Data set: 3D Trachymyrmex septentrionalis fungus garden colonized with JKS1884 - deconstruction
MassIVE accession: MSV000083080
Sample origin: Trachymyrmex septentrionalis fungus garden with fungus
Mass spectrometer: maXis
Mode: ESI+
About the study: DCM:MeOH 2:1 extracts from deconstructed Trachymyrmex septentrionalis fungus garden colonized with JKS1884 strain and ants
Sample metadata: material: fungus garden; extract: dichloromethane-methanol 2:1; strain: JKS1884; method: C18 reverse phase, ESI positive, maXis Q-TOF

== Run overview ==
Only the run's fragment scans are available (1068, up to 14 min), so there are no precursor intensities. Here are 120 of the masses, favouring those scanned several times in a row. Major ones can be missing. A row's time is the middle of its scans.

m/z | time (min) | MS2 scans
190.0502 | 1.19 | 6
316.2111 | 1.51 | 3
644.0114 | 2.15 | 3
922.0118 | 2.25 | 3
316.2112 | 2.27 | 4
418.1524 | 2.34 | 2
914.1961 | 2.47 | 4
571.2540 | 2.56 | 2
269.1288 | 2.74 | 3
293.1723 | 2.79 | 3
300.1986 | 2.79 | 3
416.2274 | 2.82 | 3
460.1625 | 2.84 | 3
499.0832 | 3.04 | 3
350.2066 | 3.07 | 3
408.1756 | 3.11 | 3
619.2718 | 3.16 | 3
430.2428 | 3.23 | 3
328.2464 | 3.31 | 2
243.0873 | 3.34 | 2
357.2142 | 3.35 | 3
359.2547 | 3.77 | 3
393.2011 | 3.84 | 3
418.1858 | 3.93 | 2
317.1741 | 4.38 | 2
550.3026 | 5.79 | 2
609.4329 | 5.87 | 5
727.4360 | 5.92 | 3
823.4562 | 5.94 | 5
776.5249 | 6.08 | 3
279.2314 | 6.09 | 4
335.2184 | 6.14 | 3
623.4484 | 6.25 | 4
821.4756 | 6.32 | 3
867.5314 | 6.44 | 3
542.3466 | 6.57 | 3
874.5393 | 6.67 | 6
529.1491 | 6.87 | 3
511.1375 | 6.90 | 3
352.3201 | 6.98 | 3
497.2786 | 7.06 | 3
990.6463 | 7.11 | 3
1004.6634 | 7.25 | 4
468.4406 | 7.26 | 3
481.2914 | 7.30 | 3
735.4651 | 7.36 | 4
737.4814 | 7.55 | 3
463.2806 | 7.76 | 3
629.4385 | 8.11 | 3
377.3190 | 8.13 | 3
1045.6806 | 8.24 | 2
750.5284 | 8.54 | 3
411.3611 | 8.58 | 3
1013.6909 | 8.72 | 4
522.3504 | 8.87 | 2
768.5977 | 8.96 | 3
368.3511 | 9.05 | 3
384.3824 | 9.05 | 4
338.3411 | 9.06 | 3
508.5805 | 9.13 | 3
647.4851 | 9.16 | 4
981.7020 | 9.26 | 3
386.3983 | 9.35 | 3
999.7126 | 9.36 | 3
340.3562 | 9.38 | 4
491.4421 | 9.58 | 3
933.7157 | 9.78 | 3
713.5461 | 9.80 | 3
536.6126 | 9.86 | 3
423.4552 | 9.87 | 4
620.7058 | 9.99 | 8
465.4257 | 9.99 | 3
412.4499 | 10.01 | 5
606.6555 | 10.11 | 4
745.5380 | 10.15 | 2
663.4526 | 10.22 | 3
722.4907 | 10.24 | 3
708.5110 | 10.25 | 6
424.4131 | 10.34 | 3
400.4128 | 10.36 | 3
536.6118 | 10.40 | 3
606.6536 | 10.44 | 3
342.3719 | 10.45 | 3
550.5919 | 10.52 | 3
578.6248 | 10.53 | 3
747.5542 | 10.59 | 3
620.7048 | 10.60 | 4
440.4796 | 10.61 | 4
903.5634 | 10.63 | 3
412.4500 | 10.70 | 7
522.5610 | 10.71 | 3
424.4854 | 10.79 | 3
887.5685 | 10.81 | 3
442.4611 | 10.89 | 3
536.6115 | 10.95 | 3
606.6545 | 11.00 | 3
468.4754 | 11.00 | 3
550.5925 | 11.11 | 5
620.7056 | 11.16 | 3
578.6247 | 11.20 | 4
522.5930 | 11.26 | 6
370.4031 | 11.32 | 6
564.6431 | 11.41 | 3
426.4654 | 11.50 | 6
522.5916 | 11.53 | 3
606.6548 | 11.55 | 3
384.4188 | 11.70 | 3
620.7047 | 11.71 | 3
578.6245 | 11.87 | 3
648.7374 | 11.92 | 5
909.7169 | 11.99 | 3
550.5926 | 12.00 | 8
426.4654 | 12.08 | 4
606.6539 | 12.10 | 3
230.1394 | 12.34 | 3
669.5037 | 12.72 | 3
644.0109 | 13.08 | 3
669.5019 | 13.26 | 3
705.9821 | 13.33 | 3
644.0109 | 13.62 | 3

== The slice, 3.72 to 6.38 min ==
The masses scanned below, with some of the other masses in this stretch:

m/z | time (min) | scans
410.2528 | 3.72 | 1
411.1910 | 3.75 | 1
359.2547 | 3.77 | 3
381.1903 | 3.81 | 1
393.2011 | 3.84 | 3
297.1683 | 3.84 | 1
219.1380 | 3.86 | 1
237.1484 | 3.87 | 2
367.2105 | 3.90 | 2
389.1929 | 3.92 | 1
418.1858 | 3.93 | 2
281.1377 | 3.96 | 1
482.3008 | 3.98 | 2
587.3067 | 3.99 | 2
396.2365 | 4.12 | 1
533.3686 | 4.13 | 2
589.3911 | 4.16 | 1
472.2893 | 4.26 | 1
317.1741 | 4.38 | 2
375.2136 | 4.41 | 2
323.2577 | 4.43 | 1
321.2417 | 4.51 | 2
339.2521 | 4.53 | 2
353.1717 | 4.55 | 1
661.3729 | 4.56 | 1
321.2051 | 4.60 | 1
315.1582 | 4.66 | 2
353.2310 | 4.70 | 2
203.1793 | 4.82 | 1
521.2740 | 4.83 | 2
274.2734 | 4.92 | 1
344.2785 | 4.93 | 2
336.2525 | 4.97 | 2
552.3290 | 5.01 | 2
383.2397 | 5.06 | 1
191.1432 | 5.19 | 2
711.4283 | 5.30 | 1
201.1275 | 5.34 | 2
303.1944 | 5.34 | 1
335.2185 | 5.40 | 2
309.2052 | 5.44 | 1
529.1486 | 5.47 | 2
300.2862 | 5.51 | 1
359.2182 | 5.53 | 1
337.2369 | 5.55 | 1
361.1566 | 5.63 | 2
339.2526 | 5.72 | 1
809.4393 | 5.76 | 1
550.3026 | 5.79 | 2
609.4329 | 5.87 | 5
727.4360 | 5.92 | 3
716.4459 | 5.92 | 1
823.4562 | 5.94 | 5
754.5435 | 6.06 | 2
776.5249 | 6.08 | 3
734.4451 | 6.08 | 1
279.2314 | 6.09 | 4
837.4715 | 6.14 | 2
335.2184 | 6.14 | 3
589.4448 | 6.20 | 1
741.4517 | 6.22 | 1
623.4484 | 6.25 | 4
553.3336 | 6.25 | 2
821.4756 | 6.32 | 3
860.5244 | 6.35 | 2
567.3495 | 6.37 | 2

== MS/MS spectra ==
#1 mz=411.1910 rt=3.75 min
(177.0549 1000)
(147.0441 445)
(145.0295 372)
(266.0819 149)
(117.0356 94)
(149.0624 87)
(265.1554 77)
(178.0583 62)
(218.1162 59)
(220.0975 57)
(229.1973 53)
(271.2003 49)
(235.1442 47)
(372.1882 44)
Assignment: [M+H]+ of C23H26N2O5, probably COc1cc(C=CC(=O)NCCCCNC(=O)C=Cc2ccc(O)cc2)ccc1O. Likely class: Cinnamic acids and derivatives.
Assigned peaks:
m/z 266.0819 C16H12NO3+ (C7H15NO2 lost)
m/z 265.1554 C14H21N2O3+ (C9H6O2 lost)
m/z 235.1442 C13H19N2O2+ (C10H8O3 lost)
m/z 220.0975 C12H14NO3+ (C11H13NO2 lost)
m/z 177.0549 C10H9O3+ feruloyl acylium
m/z 147.0441 C9H7O2+ coumaroyl acylium
m/z 145.0295 C9H5O2+
Possible structures for C23H26N2O5 [M+H]+ (probability):
COc1cc(C=CC(=O)NCCCCNC(=O)C=Cc2ccc(O)cc2)ccc1O 0.75
other 0.25

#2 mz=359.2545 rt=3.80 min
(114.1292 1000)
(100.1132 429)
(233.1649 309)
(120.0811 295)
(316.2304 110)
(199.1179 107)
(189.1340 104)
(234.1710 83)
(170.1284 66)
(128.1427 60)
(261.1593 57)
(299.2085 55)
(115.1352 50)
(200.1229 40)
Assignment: By mass alone: 170.1284 C8H16N3O+, 128.1427 C8H18N+, 120.0811 C8H10N+. Commonly read as 120.0811 (phenylalanine immonium), though other structures fit.

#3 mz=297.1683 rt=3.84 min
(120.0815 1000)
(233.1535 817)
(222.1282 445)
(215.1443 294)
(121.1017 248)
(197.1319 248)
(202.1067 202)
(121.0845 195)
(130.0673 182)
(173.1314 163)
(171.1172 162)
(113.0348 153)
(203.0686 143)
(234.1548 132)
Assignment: Neutral losses: CH2O2 + H2O to 233.1535. By mass alone: 171.1172 C13H15+, 121.1017 C9H13+, 120.0815 C8H10N+. Commonly read as 120.0815 (phenylalanine immonium), though other structures fit.

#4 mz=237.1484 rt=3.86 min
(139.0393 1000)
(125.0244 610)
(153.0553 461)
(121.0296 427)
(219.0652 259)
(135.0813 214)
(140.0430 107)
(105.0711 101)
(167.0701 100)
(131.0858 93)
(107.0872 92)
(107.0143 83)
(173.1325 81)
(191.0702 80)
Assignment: C14H21O3+; most likely C14H20O3 as [M+H]+. No structure assigned.
Assigned peaks:
m/z 173.1325 C13H17+ (CH2O2 + H2O lost)
m/z 167.0701 C9H11O3+ (C5H10 lost)
m/z 153.0553 C8H9O3+ (C6H12 lost)
m/z 139.0393 C7H7O3+ (C7H14 lost)
m/z 135.0813 C9H11O+ (C5H10O2 lost)
m/z 131.0858 C10H11+ (C4H10O3 lost)
m/z 125.0244 C6H5O3+ (C8H16 lost)
m/z 121.0296 C7H5O2+ (C7H16O lost)
Possible structures for C14H20O3 [M+H]+ (probability):
3-[(E)-dec-1-enyl]furan-2,5-dione, CCCCCCCCC=CC1=CC(=O)OC1=O 0.19
3-(8-methylnon-1-enyl)furan-2,5-dione, CC(C)CCCCCC=CC1=CC(=O)OC1=O 0.04
other 0.77

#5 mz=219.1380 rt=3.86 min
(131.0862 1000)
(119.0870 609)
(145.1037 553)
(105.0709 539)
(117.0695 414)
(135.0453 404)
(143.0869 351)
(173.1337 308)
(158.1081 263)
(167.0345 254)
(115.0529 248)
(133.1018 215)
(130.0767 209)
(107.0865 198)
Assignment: Appears at about the same time as scan 4, and the two masses fit one molecule, C14H20O3, as [M+H]+ there and [M+H-H2O]+ here. That would make the ion C14H19O2+.
Assigned peaks:
m/z 173.1337 C13H17+ (CH2O2 lost)
m/z 135.0453 C8H7O2+ (C6H12 lost)
m/z 133.1018 C10H13+ (C4H6O2 lost)
m/z 131.0862 C10H11+ (C4H8O2 lost)
m/z 117.0695 C9H9+ (C5H10O2 lost)
m/z 107.0865 C8H11+ (C6H8O2 lost)
m/z 105.0709 C8H9+ (C6H10O2 lost)

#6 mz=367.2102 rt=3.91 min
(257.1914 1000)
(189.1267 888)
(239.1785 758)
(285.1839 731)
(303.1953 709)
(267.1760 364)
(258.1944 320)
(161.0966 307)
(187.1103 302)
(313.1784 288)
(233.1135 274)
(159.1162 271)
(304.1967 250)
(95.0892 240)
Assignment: Neutral losses: 3 H2O to 313.1784, CH2O2 + H2O to 303.1953. By mass alone: 159.1162 C12H15+.

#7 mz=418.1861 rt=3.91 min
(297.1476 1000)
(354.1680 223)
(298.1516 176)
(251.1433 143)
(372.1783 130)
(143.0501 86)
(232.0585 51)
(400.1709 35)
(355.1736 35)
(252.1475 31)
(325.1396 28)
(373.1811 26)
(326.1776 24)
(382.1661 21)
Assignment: Ion formula C22H28NO7+; adduct and structure open.
Assigned peaks:
m/z 354.1680 C18H26O7+•
m/z 297.1476 C19H21O3+ (C3H7NO4 lost)
m/z 251.1433 C18H19O+ (C4H9NO6 lost)
m/z 143.0501 C10H7O+

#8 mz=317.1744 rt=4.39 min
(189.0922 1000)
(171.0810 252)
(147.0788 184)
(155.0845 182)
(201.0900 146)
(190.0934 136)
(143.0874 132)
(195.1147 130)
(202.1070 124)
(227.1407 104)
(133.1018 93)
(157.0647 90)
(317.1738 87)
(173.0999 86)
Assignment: Ion formula C19H25O4+; adduct and structure open.
Assigned peaks:
m/z 317.1738 C19H25O4+ (precursor)
m/z 189.0922 C12H13O2+ (C7H12O2 lost)
m/z 171.0810 C12H11O+ (C7H14O3 lost)
m/z 157.0647 C11H9O+ (C8H16O3 lost)
m/z 133.1018 C10H13+ (C9H12O4 lost)

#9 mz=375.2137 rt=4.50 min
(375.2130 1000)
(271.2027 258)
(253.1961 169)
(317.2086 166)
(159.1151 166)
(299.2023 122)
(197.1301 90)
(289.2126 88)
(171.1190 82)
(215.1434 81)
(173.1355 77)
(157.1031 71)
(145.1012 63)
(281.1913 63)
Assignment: Ion formula C20H32NaO5+; adduct and structure open. Likely class: Prenol lipids.
Assigned peaks:
m/z 375.2130 C20H32NaO5+ (precursor)
m/z 317.2086 C18H30NaO3+ (C2H2O2 lost)
m/z 299.2023 C20H27O2+
m/z 289.2126 C17H30NaO2+ (C3H2O3 lost)
m/z 281.1913 C20H25O+
m/z 271.2027 C17H28NaO+ (C3H4O4 lost)
m/z 253.1961 C19H25+
m/z 215.1434 C15H19O+
m/z 145.1012 C11H13+

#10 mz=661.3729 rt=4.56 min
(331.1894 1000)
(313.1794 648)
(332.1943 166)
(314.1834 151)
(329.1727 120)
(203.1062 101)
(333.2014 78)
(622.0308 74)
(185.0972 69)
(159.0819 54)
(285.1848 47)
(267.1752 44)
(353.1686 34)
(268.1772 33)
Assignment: Tentative composition C40H53O8+. Another ion of the same compound would help confirm this.
Assigned peaks:
m/z 331.1894 C20H27O4+
m/z 313.1794 C20H25O3+
m/z 285.1848 C19H25O2+
m/z 267.1752 C19H23O+
m/z 203.1062 C13H15O2+
m/z 185.0972 C13H13O+

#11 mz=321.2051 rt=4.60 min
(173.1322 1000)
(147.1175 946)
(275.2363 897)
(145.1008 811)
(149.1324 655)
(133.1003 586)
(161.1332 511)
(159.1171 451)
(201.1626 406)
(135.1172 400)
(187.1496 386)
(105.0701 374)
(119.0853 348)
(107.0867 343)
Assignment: C19H29O4+; most likely C19H28O4 as [M+H]+. No structure assigned.
Assigned peaks:
m/z 173.1322 C13H17+ (C6H12O4 lost)
m/z 161.1332 C12H17+ (C7H12O4 lost)
m/z 159.1171 C12H15+ (C7H14O4 lost)
m/z 149.1324 C11H17+ (C8H12O4 lost)
m/z 147.1175 C11H15+ (C8H14O4 lost)
m/z 145.1008 C11H13+ (C8H16O4 lost)
m/z 135.1172 C10H15+ (C9H14O4 lost)
m/z 119.0853 C9H11+
m/z 107.0867 C8H11+
m/z 105.0701 C8H9+

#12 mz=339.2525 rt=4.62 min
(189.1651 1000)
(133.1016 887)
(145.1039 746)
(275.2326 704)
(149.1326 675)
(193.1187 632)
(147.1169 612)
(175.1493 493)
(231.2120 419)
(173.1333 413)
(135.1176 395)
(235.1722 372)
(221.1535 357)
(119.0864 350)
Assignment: Ion formula C20H35O4+; adduct and structure open.
Assigned peaks:
m/z 231.2120 C17H27+ (C3H8O4 lost)
m/z 221.1535 C14H21O2+ (C6H14O2 lost)
m/z 189.1651 C14H21+ (C6H14O4 lost)
m/z 175.1493 C13H19+ (C7H16O4 lost)
m/z 173.1333 C13H17+
m/z 149.1326 C11H17+ (C9H18O4 lost)
m/z 147.1169 C11H15+ (C9H20O4 lost)
m/z 135.1176 C10H15+
m/z 133.1016 C10H13+
m/z 119.0864 C9H11+

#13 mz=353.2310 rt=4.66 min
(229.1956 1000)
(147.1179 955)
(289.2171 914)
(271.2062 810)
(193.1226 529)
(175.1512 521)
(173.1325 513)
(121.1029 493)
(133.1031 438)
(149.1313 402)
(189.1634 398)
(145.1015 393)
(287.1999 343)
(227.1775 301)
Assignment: C20H33O5+; most likely C20H32O5 as [M+H]+. No structure assigned.
Assigned peaks:
m/z 289.2171 C19H29O2+ (CH2O2 + H2O lost)
m/z 287.1999 C19H27O2+
m/z 271.2062 C19H27O+
m/z 229.1956 C17H25+ (C3H8O5 lost)
m/z 193.1226 C12H17O2+ (C8H16O3 lost)
m/z 189.1634 C14H21+ (C6H12O5 lost)
m/z 173.1325 C13H17+ (C7H16O5 lost)
m/z 147.1179 C11H15+
m/z 145.1015 C11H13+

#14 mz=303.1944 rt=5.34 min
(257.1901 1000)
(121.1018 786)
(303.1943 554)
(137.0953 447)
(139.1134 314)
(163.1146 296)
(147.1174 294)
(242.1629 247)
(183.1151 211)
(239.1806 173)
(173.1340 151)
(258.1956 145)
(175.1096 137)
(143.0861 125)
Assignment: Neutral losses: CH2O2 to 257.1901. By mass alone: 147.1174 C11H15+, 143.0861 C11H11+, 121.1018 C9H13+.

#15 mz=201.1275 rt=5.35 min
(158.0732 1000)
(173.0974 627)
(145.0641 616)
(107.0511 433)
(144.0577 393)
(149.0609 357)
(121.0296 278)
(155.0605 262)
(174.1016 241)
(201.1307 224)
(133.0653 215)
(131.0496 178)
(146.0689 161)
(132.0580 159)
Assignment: Ion formula C14H17O+; adduct and structure open.
Assigned peaks:
m/z 173.0974 C12H13O+ (C2H4 lost)
m/z 158.0732 C11H10O+•
m/z 145.0641 C10H9O+ (C4H8 lost)
m/z 144.0577 C10H8O+•
m/z 133.0653 C9H9O+ (C5H8 lost)
m/z 132.0580 C9H8O+•
m/z 131.0496 C9H7O+ (C5H10 lost)

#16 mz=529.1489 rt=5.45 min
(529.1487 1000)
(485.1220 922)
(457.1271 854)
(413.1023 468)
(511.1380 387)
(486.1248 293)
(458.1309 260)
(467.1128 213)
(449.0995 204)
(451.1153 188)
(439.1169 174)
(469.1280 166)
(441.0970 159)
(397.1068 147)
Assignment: C30H25O9+; most likely C30H24O9 as [M+H]+. No structure assigned.
Assigned peaks:
m/z 529.1487 C30H25O9+ (precursor)
m/z 511.1380 C30H23O8+ (H2O lost)
m/z 485.1220 C28H21O8+ (C2H4O lost)
m/z 469.1280 C28H21O7+ (C2H4O2 lost)
m/z 467.1128 C28H19O7+ (C2H6O2 lost)
m/z 457.1271 C27H21O7+ (C3H4O2 lost)
m/z 441.0970 C26H17O7+ (C4H8O2 lost)
m/z 439.1169 C27H19O6+ (C3H6O3 lost)
m/z 413.1023 C25H17O6+ (C5H8O3 lost)
m/z 397.1068 C25H17O5+ (C5H8O4 lost)
Possible structures (probability):
Chrysoaphin-sl-1, CC1OC(C)C2OC3=CC(=O)c4c(O)c5c6c7c8c9c(c(O)c1c2c9c3c47)C(=O)CC8(O)OC6C(C)OC5C as [M+H]+ 0.26
xanthoaphin, CC1OC(C)C2OC3(O)CC(=O)c4c(O)c5c6c7c8c9c(c(O)c1c2c9c3c47)C(=O)CC8(O)OC6C(C)OC5C as [M+H-H2O]+ 0.12
other 0.62

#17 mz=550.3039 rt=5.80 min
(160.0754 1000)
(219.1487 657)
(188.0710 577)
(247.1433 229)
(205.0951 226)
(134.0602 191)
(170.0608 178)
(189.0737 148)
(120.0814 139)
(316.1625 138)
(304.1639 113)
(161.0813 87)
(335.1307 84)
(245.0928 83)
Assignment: C30H40N5O5+; most likely C30H39N5O5 as [M+H]+. No structure assigned.
Assigned peaks:
m/z 316.1625 C12H22N5O5+
m/z 245.0928 C13H13N2O3+
m/z 219.1487 C13H19N2O+
m/z 188.0710 C11H10NO2+
m/z 170.0608 C11H8NO+
m/z 160.0754 C10H10NO+
m/z 134.0602 C8H8NO+
m/z 120.0814 C8H10N+

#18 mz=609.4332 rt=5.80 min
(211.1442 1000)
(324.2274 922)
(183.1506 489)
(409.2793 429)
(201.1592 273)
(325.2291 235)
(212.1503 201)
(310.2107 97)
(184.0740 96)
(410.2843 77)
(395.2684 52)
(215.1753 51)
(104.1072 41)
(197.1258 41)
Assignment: C31H57N6O6+; most likely C31H56N6O6 as [M+H]+. No structure assigned.
Assigned peaks:
m/z 409.2793 C16H37N6O6+
m/z 215.1753 C11H23N2O2+
m/z 211.1442 C11H19N2O2+
m/z 201.1592 C10H21N2O2+
m/z 197.1258 C5H17N4O4+
m/z 104.1072 C5H14NO+
Possible structures for C31H56N6O6 [M+H]+ (probability):
CCC(C)C(NC(=O)C1CCCN1)C(=O)NC(CC(C)C)C(=O)NC(C)(C)C(=O)N1CCCC1C(=O)NC(CO)C(C)C 0.13
other 0.87

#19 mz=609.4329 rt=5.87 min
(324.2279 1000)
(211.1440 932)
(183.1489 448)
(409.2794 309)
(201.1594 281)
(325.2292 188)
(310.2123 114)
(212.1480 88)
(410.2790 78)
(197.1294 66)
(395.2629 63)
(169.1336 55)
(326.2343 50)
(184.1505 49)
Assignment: C31H57N6O6+; most likely C31H56N6O6 as [M+H]+. No structure assigned.
Assigned peaks:
m/z 395.2629 C15H35N6O6+
m/z 324.2279 C17H30N3O3+
m/z 310.2123 C16H28N3O3+
m/z 211.1440 C11H19N2O2+
m/z 201.1594 C10H21N2O2+
m/z 197.1294 C10H17N2O2+
m/z 183.1489 C10H19N2O+
m/z 169.1336 C9H17N2O+
Possible structures for C31H56N6O6 [M+H]+ (probability):
CCC(C)C(NC(=O)C1CCCN1)C(=O)NC(CC(C)C)C(=O)NC(C)(C)C(=O)N1CCCC1C(=O)NC(CO)C(C)C 0.13
other 0.87

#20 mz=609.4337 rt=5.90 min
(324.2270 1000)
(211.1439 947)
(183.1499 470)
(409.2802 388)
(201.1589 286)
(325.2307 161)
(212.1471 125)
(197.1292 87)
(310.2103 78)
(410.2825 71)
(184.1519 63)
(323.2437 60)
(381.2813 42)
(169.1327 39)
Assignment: C31H57N6O6+; most likely C31H56N6O6 as [M+H]+. No structure assigned.
Assigned peaks:
m/z 409.2802 C21H37N4O4+
m/z 381.2813 C15H37N6O5+
m/z 211.1439 C11H19N2O2+
m/z 197.1292 C10H17N2O2+
m/z 183.1499 C10H19N2O+
Possible structures for C31H56N6O6 [M+H]+ (probability):
CCC(C)C(NC(=O)C1CCCN1)C(=O)NC(CC(C)C)C(=O)NC(C)(C)C(=O)N1CCCC1C(=O)NC(CO)C(C)C 0.13
other 0.87

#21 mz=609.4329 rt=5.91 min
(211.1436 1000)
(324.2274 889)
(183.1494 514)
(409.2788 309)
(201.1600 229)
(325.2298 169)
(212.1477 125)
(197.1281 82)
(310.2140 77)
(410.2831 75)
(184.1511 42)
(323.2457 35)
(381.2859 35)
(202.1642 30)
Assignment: C31H57N6O6+; most likely C31H56N6O6 as [M+H]+. No structure assigned.
Assigned peaks:
m/z 409.2788 C16H37N6O6+
m/z 310.2140 C16H28N3O3+
m/z 211.1436 C11H19N2O2+
m/z 201.1600 C10H21N2O2+
m/z 197.1281 C10H17N2O2+
m/z 183.1494 C10H19N2O+
Possible structures for C31H56N6O6 [M+H]+ (probability):
CCC(C)C(NC(=O)C1CCCN1)C(=O)NC(CC(C)C)C(=O)NC(C)(C)C(=O)N1CCCC1C(=O)NC(CO)C(C)C 0.13
other 0.87

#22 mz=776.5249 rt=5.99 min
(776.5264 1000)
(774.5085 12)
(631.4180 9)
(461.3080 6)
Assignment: Tentative composition C38H71N7NaO8+. This scan alone may not settle the call.
Possible structures for C38H71N7O8 [M+Na]+ (probability):
CCCCCCCC(=O)NCC(=O)NC(C)C(=O)NC(CC(C)C)C(=O)NC(C)(C)C(=O)NC(C)C(=O)NC(C(=O)NC(CO)CC(C)C)C(C)CC 0.19
CCCCCCCC(=O)NCC(=O)NC(C)C(=O)NC(CC(C)C)C(=O)NC(C)(C)C(=O)NC(C)C(=O)NC(CC(C)C)C(=O)NC(CO)CC(C)C 0.06
other 0.75

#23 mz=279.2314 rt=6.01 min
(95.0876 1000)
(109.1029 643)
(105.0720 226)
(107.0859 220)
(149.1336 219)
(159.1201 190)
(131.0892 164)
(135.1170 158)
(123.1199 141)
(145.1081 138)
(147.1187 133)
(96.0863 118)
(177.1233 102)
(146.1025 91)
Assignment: Ion formula C18H31O2+; adduct and structure open. Some main peaks are unassigned, so the spectrum may be mixed.

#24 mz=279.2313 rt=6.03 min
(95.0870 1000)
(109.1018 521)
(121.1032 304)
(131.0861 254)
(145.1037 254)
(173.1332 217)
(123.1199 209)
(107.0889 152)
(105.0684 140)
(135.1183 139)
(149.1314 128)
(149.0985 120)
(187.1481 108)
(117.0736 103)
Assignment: Ion formula C18H31O2+; adduct and structure open. This scan alone may not settle the call.

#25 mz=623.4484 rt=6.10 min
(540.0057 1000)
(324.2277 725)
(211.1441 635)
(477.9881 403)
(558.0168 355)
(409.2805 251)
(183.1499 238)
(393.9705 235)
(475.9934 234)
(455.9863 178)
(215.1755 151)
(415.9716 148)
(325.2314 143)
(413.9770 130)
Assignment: Tentative composition C32H59N6O6+.

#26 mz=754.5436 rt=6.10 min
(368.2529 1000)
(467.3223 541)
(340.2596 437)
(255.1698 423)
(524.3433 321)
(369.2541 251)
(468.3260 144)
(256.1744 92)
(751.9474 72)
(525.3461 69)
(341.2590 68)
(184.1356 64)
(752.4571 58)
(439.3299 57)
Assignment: Tentatively Hypocrin NPDG C, CCCCCCCC(=O)NC(C)(C)C(=O)NCC(=O)NC(CC(C)C)C(=O)NC(C)(C)C(=O)NCC(=O)NC(C(=O)NC(CO)CC(C)C)C(C)CC or a related isomer (C38H71N7O8, [M+H]+). Likely class: Polypeptides.
Assigned peaks:
m/z 439.3299 C23H43N4O4+
m/z 341.2590 C22H33N2O+
m/z 340.2596 C18H34N3O3+
m/z 255.1698 C13H23N2O3+

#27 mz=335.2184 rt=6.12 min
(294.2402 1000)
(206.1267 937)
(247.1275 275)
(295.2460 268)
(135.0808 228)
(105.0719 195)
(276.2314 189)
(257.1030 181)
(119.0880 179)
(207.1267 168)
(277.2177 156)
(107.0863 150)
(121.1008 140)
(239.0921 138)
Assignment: Tentative composition C18H32NaO4+. This scan alone may not settle the call. Some main peaks are unassigned, so the spectrum may be mixed.

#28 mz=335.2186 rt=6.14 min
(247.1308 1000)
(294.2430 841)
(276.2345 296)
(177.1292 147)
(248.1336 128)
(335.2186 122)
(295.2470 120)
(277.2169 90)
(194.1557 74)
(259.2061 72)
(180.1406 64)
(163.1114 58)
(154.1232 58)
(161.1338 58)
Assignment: A weak lead: FA 18:2;O2, C18H32O4, [M+Na]+. Some main peaks are unassigned, so the spectrum may be mixed.

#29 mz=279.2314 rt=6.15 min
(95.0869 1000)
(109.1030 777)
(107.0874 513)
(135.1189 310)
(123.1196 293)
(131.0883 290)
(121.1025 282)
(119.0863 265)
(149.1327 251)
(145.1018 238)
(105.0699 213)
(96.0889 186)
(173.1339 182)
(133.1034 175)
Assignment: Ion formula C18H31O2+; adduct and structure open. This scan alone may not settle the call. Some main peaks are unassigned, so the spectrum may be mixed.

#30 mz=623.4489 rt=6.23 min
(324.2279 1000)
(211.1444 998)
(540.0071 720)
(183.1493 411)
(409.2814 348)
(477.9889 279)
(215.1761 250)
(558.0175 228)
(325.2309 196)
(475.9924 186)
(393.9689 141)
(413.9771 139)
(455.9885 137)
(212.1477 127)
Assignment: Tentatively CCC(C)C(NC(=O)C1CCCN1)C(=O)NC(CC(C)C)C(=O)NC(C)(C)C(=O)N1CCCC1C(=O)NC(CO)CC(C)C or a related isomer (C32H58N6O6, [M+H]+).
Assigned peaks:
m/z 409.2814 C21H37N4O4+
m/z 324.2279 C17H30N3O3+
m/z 215.1761 C11H23N2O2+
m/z 211.1444 C11H19N2O2+
m/z 183.1493 C10H19N2O+
Possible structures for C32H58N6O6 [M+H]+ (probability):
CCC(C)C(NC(=O)C1CCCN1)C(=O)NC(CC(C)C)C(=O)NC(C)(C)C(=O)N1CCCC1C(=O)NC(CO)CC(C)C 0.20
other 0.80

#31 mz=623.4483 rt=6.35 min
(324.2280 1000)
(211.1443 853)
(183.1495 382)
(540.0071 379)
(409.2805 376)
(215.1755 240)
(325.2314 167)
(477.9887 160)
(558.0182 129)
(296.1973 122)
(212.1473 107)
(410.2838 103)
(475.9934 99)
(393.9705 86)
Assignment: Tentatively CCC(C)C(NC(=O)C1CCCN1)C(=O)NC(CC(C)C)C(=O)NC(C)(C)C(=O)N1CCCC1C(=O)NC(CO)CC(C)C or a related isomer (C32H58N6O6, [M+H]+).
Assigned peaks:
m/z 409.2805 C21H37N4O4+
m/z 324.2280 C17H30N3O3+
m/z 296.1973 C15H26N3O3+
m/z 215.1755 C11H23N2O2+
m/z 211.1443 C11H19N2O2+
m/z 183.1495 C10H19N2O+
Possible structures for C32H58N6O6 [M+H]+ (probability):
CCC(C)C(NC(=O)C1CCCN1)C(=O)NC(CC(C)C)C(=O)NC(C)(C)C(=O)N1CCCC1C(=O)NC(CO)CC(C)C 0.20
other 0.80

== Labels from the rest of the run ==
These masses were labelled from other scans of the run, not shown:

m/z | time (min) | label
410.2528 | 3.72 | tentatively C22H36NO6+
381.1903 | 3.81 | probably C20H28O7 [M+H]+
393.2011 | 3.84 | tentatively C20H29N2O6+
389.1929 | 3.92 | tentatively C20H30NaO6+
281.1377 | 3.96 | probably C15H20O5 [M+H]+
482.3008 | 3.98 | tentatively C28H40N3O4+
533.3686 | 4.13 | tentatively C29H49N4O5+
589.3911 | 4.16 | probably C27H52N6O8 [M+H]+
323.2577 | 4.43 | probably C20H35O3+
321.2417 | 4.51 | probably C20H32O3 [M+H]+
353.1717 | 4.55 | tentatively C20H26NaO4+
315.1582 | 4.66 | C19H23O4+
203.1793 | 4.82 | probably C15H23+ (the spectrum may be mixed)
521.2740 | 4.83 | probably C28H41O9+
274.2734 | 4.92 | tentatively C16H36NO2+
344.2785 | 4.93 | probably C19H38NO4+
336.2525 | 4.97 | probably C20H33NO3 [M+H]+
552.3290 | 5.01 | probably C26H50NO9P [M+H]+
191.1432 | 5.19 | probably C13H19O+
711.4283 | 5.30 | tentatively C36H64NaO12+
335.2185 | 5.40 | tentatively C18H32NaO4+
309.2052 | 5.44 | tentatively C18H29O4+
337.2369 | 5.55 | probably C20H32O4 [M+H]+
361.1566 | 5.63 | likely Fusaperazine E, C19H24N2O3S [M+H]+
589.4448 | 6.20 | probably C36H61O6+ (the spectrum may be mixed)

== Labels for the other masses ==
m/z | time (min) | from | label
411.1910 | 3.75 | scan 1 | likely COc1cc(C=CC(=O)NCCCCNC(=O)C=Cc2ccc(O)cc2)ccc1O, C23H26N2O5 [M+H]+
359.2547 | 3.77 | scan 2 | unassigned
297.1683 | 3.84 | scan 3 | unassigned
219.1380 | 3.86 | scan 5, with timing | probably [M+H-H2O]+ of the molecule that gives 237.1484 (C14H20O3)
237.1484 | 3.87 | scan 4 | probably C14H20O3 [M+H]+
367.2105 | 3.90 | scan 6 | unassigned
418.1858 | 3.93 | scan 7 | C22H28NO7+
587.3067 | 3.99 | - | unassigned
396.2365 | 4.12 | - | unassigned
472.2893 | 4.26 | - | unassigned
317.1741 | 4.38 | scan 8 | C19H25O4+
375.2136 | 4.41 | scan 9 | C20H32NaO5+
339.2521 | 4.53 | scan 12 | C20H35O4+
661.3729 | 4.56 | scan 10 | tentatively C40H53O8+
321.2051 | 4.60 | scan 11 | probably C19H28O4 [M+H]+
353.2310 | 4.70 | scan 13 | probably C20H32O5 [M+H]+
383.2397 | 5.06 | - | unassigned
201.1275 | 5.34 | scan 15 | C14H17O+
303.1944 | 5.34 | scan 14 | unassigned
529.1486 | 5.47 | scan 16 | probably C30H24O9 [M+H]+
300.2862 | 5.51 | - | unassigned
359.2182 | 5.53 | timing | probably [M+Na]+ of the molecule that gives 337.2369 (C20H32O4)
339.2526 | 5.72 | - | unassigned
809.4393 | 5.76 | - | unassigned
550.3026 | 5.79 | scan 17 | probably C30H39N5O5 [M+H]+
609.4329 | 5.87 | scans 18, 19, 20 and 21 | probably C31H56N6O6 [M+H]+
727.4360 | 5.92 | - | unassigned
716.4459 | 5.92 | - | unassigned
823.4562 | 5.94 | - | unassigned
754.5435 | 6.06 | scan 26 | tentatively Hypocrin NPDG C or an isomer, C38H71N7O8 [M+H]+
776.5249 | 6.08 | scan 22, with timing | probably [M+Na]+ of the molecule that gives 754.5435 (tentatively Hypocrin NPDG C or an isomer)
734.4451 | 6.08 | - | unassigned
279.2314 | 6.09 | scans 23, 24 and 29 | probably C18H31O2+ (the spectrum may be mixed)
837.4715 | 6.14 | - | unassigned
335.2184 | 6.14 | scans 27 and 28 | tentatively FA 18:2;O2, C18H32O4 [M+Na]+ (the spectrum may be mixed)
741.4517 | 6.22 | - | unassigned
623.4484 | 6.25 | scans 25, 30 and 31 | tentatively CCC(C)C(NC(=O)C1CCCN1)C(=O)NC(CC(C)C)C(=O)NC(C)(C)C(=O)N1CCCC1C(=O)NC(CO)CC(C)C or an isomer, C32H58N6O6 [M+H]+
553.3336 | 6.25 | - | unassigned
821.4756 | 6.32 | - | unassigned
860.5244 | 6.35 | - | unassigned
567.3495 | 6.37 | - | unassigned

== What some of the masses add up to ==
- At 3.87 min, 2 masses probably come from one molecule, C14H20O3: 237.1484 [M+H]+ and 219.1380 [M+H-H2O]+.
- At 5.55 min, 2 masses probably come from one molecule, C20H32O4: 337.2369 [M+H]+ and 359.2182 [M+Na]+.
- At 6.06 min, 2 masses probably come from one molecule, tentatively Hypocrin NPDG C or an isomer (C38H71N7O8): 754.5435 [M+H]+ and 776.5249 [M+Na]+.